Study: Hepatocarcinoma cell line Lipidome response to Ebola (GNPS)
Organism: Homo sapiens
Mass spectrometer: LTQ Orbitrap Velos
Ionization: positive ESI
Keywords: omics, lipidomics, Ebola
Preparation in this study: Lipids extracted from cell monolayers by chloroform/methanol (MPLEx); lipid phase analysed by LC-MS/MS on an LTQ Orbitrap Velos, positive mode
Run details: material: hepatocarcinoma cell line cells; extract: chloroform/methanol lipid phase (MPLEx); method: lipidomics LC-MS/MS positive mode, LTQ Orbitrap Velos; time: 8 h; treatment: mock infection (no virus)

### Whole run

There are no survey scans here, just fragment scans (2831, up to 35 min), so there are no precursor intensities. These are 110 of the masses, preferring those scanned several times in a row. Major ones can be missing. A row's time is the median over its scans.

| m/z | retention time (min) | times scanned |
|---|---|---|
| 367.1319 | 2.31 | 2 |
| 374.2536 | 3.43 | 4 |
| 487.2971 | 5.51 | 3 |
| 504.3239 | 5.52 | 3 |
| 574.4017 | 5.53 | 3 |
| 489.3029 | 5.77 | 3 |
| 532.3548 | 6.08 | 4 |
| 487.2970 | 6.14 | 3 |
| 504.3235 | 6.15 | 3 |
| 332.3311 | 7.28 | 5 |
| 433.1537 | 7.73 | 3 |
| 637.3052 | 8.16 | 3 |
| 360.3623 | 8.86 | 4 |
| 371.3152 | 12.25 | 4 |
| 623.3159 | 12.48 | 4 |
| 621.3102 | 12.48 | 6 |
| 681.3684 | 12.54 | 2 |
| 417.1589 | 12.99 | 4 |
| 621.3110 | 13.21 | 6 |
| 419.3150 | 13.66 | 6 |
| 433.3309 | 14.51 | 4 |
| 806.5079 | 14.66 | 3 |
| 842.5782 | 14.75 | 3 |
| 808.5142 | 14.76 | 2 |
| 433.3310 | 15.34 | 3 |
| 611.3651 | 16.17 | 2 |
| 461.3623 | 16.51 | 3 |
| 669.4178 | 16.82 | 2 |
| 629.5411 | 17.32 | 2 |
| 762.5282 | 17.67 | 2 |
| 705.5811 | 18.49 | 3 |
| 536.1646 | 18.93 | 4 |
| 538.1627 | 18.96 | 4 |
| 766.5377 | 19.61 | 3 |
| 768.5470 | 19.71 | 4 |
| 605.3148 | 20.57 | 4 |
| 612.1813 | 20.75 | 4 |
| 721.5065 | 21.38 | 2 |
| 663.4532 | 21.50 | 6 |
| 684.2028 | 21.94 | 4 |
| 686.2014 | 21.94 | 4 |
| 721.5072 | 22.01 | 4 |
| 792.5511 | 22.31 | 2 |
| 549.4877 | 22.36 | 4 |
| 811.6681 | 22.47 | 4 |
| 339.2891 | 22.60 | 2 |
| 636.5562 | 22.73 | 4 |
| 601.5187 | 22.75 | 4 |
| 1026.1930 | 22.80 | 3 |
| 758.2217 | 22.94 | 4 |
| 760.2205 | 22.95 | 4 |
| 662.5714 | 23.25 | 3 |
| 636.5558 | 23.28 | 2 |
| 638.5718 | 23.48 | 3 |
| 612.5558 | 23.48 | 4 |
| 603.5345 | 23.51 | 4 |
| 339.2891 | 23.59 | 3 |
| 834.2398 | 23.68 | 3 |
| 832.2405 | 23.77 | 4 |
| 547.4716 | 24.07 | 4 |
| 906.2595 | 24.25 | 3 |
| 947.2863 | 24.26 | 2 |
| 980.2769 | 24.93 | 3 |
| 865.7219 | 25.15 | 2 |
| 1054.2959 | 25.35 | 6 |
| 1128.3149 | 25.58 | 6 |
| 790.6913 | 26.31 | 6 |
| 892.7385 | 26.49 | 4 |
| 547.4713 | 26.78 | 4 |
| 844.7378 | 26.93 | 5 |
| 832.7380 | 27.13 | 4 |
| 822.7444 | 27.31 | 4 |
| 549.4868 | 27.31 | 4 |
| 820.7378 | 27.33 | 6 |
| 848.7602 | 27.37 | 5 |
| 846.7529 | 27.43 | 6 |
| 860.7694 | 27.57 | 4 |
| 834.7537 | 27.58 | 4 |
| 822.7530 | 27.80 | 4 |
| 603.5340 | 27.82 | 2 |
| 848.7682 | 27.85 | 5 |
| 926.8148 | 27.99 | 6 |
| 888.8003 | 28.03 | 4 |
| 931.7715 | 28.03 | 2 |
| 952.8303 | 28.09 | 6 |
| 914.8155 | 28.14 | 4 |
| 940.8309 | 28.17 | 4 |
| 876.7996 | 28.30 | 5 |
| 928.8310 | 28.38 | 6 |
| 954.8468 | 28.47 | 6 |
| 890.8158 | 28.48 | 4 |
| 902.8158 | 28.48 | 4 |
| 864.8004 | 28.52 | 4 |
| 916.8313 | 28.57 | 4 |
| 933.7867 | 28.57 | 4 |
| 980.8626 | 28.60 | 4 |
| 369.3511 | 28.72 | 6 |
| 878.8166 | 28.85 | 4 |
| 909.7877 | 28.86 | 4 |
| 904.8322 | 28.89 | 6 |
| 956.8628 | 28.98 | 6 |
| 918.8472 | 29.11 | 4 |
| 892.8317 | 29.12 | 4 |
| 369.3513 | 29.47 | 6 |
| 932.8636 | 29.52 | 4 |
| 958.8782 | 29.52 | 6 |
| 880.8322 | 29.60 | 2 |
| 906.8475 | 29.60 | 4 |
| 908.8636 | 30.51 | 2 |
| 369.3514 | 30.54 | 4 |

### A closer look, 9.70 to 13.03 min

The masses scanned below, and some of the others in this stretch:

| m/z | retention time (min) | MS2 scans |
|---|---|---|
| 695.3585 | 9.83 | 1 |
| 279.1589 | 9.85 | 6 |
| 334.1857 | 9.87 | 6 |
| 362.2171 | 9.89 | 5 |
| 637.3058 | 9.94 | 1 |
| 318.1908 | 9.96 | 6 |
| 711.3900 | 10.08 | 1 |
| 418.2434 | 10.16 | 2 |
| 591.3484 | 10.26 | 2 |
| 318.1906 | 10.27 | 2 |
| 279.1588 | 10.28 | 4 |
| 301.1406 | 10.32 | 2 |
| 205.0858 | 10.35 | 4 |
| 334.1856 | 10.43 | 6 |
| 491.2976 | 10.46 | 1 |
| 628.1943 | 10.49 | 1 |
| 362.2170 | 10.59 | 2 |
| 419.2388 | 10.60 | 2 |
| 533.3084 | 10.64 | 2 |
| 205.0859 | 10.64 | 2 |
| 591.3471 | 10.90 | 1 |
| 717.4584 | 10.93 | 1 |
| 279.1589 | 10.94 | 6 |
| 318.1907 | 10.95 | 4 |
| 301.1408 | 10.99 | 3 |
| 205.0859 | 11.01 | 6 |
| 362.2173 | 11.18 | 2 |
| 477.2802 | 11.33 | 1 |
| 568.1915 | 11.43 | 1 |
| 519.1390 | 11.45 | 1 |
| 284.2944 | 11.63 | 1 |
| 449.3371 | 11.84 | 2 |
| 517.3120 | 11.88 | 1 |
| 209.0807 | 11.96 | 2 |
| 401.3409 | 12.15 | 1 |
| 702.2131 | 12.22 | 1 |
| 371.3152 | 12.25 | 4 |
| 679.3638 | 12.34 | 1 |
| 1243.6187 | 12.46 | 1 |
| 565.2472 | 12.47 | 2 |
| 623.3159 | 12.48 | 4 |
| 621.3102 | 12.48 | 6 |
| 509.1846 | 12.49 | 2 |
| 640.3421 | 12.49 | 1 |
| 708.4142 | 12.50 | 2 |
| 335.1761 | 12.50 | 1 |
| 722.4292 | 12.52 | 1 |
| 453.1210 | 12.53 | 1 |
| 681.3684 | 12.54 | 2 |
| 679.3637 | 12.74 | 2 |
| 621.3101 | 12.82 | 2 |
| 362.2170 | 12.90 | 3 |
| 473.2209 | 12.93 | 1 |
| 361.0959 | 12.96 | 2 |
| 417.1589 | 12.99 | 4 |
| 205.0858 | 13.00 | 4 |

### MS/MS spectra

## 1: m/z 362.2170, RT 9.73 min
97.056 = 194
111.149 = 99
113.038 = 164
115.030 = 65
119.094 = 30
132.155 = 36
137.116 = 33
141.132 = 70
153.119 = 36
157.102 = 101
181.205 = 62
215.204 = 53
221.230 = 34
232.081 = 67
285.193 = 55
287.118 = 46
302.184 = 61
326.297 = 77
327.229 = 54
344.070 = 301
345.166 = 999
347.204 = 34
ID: Ion formula C17H32NO7+; adduct and structure open. A better scan would help confirm this.

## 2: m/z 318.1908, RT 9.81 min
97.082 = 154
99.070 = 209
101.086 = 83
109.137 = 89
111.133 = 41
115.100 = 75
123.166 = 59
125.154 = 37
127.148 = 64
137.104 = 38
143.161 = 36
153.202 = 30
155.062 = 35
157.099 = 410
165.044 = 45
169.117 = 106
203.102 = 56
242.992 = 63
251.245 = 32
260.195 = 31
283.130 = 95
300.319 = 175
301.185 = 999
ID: Ion formula C15H28NO6+; adduct and structure open. A better scan would help confirm this. Much of the strong signal is not assigned to this ion.

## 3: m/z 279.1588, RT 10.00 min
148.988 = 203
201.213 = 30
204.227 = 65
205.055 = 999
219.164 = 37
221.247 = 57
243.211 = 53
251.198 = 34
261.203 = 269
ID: Ion formula C16H23O4+; adduct and structure open. A better scan would help confirm this. Much of the strong signal is not assigned to this ion.

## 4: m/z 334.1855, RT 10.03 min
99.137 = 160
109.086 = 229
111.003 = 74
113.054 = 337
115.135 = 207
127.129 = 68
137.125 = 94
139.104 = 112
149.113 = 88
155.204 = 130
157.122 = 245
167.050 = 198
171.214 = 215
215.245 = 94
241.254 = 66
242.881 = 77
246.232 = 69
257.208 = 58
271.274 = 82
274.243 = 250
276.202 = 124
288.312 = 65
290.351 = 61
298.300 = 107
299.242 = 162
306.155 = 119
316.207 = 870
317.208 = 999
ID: Ion formula C15H28NO7+; adduct and structure open. A better scan would help confirm this. Much of the strong signal is not assigned to this ion.

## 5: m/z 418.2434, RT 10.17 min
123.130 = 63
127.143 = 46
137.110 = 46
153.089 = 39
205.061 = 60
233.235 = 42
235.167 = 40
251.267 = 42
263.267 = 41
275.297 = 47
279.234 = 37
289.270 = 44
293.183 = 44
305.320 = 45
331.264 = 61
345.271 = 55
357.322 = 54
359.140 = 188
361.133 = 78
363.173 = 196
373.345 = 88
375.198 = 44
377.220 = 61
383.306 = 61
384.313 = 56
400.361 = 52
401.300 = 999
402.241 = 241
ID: Ion formula probably C20H36NO8+. A better scan would help confirm this. Much of the strong signal is not assigned to this ion.

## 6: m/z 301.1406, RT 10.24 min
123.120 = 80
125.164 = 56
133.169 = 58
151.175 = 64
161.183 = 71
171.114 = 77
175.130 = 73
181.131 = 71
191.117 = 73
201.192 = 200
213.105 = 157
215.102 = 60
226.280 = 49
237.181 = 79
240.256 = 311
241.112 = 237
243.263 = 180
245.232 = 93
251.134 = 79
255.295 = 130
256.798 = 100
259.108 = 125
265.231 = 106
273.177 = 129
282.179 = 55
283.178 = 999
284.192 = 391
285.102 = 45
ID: Ion formula probably C16H22NaO4+. A better scan would help confirm this. Much of the strong signal is not assigned to this ion.

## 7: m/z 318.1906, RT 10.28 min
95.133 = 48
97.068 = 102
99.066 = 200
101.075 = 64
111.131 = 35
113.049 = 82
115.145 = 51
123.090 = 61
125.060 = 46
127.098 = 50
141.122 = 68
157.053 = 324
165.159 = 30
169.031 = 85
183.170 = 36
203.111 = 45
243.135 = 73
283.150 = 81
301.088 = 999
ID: Ion formula C15H28NO6+; adduct and structure open. A better scan would help confirm this. Much of the strong signal is not assigned to this ion.

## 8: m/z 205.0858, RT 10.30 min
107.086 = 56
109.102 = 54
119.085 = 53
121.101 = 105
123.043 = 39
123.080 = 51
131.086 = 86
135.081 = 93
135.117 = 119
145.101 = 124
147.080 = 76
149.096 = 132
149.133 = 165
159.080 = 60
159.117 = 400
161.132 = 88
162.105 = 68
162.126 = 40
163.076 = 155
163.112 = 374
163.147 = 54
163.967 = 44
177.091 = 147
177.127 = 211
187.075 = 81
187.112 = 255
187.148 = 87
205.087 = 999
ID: Ion formula probably C12H13O3+. A better scan would help confirm this.

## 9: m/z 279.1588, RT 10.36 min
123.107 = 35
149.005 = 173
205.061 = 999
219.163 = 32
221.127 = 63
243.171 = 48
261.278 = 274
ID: Ion formula C16H23O4+; adduct and structure open. A better scan would help confirm this. Much of the strong signal is not assigned to this ion.

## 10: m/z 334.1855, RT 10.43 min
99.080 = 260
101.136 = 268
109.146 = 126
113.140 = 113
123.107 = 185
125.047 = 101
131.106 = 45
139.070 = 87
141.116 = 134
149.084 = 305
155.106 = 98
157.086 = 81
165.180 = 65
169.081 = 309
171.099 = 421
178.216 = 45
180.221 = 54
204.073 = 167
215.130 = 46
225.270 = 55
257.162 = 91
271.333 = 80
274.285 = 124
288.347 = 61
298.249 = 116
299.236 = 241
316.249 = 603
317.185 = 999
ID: Ion formula probably C15H28NO7+. Much of the strong signal is not assigned to this ion.

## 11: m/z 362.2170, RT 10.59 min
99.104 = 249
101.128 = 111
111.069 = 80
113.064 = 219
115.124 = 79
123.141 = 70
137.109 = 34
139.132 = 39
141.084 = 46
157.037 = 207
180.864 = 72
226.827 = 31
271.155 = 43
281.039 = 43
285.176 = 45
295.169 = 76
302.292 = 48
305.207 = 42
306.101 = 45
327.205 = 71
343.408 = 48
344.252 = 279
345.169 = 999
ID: Ion formula C17H32NO7+; adduct and structure open. A better scan would help confirm this. Much of the strong signal is not assigned to this ion.

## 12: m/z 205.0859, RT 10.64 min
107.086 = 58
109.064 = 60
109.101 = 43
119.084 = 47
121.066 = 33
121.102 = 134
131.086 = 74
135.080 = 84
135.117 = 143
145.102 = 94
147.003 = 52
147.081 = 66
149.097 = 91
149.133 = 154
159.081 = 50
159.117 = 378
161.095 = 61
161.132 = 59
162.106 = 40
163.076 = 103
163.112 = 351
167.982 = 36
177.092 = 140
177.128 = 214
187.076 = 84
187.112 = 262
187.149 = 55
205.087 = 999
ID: Ion formula probably C12H13O3+. A better scan would help confirm this.

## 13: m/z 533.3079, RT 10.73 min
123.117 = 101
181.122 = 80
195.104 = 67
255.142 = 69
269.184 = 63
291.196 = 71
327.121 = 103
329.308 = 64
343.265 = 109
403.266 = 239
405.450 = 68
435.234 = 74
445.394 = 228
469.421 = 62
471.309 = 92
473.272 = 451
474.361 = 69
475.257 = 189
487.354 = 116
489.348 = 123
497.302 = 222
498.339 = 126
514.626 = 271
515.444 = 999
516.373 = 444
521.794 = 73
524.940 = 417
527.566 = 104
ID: Ion formula probably C30H45O8+. A better scan would help confirm this. Much of the strong signal is not assigned to this ion.

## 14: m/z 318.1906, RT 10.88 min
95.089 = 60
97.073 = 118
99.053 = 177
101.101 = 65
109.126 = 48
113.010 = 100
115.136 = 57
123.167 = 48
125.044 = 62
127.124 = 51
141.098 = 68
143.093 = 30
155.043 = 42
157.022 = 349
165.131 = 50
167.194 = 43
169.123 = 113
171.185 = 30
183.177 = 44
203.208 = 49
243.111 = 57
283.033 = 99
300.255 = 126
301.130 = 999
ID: Ion formula C15H28NO6+; adduct and structure open. A better scan would help confirm this. Much of the strong signal is not assigned to this ion.

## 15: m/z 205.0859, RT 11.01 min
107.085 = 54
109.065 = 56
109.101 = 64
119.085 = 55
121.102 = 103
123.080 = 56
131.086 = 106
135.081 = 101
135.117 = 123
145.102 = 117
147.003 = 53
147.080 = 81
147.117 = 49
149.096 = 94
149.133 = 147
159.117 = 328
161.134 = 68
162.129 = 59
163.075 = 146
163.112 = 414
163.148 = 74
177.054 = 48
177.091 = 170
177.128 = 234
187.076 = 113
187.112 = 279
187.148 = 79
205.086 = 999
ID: Ion formula probably C12H13O3+. A better scan would help confirm this.

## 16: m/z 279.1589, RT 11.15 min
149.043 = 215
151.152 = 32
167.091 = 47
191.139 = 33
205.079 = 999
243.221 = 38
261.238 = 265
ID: Ion formula C16H23O4+; adduct and structure open. A better scan would help confirm this. Much of the strong signal is not assigned to this ion.

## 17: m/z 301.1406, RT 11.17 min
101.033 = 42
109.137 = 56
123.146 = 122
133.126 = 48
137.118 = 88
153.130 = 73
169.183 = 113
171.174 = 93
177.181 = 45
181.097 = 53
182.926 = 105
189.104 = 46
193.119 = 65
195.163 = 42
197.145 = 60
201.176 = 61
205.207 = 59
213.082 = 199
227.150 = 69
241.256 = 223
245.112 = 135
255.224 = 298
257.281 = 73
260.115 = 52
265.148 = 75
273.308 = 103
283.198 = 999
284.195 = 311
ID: Ion formula probably C16H22NaO4+. A better scan would help confirm this. Much of the strong signal is not assigned to this ion.

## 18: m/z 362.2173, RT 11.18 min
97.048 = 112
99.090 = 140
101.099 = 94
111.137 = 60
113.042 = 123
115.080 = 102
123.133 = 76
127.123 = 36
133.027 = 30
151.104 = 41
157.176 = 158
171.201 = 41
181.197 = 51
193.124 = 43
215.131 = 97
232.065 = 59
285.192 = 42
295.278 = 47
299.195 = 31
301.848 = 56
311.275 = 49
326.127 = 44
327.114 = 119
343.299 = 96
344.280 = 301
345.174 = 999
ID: Ion formula C17H32NO7+; adduct and structure open. A better scan would help confirm this. Much of the strong signal is not assigned to this ion.

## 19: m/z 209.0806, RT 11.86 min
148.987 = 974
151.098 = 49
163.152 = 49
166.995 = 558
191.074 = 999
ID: Ion formula C11H13O4+; adduct and structure open. A better scan would help confirm this. Much of the strong signal is not assigned to this ion.

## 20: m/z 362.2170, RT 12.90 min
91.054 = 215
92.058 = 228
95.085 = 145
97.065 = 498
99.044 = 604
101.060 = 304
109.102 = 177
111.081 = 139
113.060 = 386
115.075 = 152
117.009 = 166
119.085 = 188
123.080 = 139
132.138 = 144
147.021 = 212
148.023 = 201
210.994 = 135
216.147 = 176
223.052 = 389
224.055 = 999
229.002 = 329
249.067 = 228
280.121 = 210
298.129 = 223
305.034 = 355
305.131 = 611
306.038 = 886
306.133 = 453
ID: Ion formula C17H32NO7+; adduct and structure open. A better scan would help confirm this.

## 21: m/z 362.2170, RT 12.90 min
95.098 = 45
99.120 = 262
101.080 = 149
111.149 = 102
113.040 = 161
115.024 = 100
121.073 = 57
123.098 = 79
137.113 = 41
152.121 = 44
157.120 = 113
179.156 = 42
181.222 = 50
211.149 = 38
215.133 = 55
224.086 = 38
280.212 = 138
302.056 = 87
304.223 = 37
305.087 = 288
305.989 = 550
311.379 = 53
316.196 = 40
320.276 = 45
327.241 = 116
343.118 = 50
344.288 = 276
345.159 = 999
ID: Ion formula C17H32NO7+; adduct and structure open. A better scan would help confirm this. Much of the strong signal is not assigned to this ion.

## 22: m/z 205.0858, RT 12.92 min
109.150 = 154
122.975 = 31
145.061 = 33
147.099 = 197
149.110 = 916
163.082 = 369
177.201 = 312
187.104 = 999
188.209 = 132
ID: Ion formula probably C12H13O3+. A better scan would help confirm this. Much of the strong signal is not assigned to this ion.

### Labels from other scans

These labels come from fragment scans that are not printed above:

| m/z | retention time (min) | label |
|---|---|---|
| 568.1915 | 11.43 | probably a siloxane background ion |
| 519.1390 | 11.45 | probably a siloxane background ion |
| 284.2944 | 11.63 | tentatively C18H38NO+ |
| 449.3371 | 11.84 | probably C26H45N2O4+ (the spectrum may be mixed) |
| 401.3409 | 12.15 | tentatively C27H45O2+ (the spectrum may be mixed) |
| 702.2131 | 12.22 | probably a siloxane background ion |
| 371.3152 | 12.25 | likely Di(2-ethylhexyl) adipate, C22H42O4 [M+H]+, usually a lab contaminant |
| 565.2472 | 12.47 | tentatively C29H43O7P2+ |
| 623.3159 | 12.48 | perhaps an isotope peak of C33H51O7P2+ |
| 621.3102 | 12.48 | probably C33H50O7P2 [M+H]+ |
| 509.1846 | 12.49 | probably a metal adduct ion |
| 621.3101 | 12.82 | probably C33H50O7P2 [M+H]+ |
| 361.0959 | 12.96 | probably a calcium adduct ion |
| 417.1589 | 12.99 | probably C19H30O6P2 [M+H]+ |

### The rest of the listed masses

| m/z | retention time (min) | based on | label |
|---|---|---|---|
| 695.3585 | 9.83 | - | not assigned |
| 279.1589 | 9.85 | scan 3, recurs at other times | probably C16H23O4+ (the spectrum may be mixed) (perhaps background, or a peak's tail) |
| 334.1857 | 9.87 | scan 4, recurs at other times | probably C15H28NO7+ (the spectrum may be mixed) (perhaps background, or a peak's tail) |
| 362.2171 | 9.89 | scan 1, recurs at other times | probably C17H32NO7+ (perhaps background, or a peak's tail) |
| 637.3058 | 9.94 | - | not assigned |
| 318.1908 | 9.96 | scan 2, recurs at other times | probably C15H28NO6+ (the spectrum may be mixed) (perhaps background, or a peak's tail) |
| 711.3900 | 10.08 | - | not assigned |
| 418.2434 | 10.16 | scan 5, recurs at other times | tentatively C20H36NO8+ (the spectrum may be mixed) (perhaps background, or a peak's tail) |
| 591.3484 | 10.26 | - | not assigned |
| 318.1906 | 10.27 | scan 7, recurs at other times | probably C15H28NO6+ (the spectrum may be mixed) (perhaps background, or a peak's tail) |
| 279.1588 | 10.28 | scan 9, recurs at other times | probably C16H23O4+ (the spectrum may be mixed) (perhaps background, or a peak's tail) |
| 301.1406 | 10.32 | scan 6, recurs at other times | tentatively C16H22NaO4+ (the spectrum may be mixed) (perhaps background, or a peak's tail) |
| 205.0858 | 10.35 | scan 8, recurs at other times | tentatively C12H13O3+ (perhaps background, or a peak's tail) |
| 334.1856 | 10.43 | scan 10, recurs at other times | tentatively C15H28NO7+ (the spectrum may be mixed) (perhaps background, or a peak's tail) |
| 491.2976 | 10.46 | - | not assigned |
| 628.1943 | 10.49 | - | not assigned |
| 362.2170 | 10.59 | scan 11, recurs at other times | probably C17H32NO7+ (the spectrum may be mixed) (perhaps background, or a peak's tail) |
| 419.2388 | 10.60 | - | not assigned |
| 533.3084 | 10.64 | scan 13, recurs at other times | tentatively C30H45O8+ (the spectrum may be mixed) (perhaps background, or a peak's tail) |
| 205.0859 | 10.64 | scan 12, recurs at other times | tentatively C12H13O3+ (perhaps background, or a peak's tail) |
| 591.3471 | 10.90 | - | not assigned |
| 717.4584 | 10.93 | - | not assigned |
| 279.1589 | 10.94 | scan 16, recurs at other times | probably C16H23O4+ (the spectrum may be mixed) (perhaps background, or a peak's tail) |
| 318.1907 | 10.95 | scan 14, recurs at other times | probably C15H28NO6+ (the spectrum may be mixed) (perhaps background, or a peak's tail) |
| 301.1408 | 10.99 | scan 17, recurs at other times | tentatively C16H22NaO4+ (the spectrum may be mixed) (perhaps background, or a peak's tail) |
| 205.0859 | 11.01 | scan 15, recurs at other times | tentatively C12H13O3+ (perhaps background, or a peak's tail) |
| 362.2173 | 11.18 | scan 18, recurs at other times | probably C17H32NO7+ (the spectrum may be mixed) (perhaps background, or a peak's tail) |
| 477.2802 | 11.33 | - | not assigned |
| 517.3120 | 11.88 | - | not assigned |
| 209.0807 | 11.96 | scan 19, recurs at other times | probably C11H13O4+ (the spectrum may be mixed) (perhaps background, or a peak's tail) |
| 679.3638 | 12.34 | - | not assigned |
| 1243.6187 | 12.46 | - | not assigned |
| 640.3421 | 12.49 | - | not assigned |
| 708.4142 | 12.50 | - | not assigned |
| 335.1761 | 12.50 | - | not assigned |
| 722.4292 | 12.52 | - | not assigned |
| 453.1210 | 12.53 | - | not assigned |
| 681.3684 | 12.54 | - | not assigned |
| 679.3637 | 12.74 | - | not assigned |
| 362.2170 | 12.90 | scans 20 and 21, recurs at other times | probably C17H32NO7+ (perhaps background, or a peak's tail) |
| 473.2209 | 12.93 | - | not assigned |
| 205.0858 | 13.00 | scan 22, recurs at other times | tentatively C12H13O3+ (the spectrum may be mixed) (perhaps background, or a peak's tail) |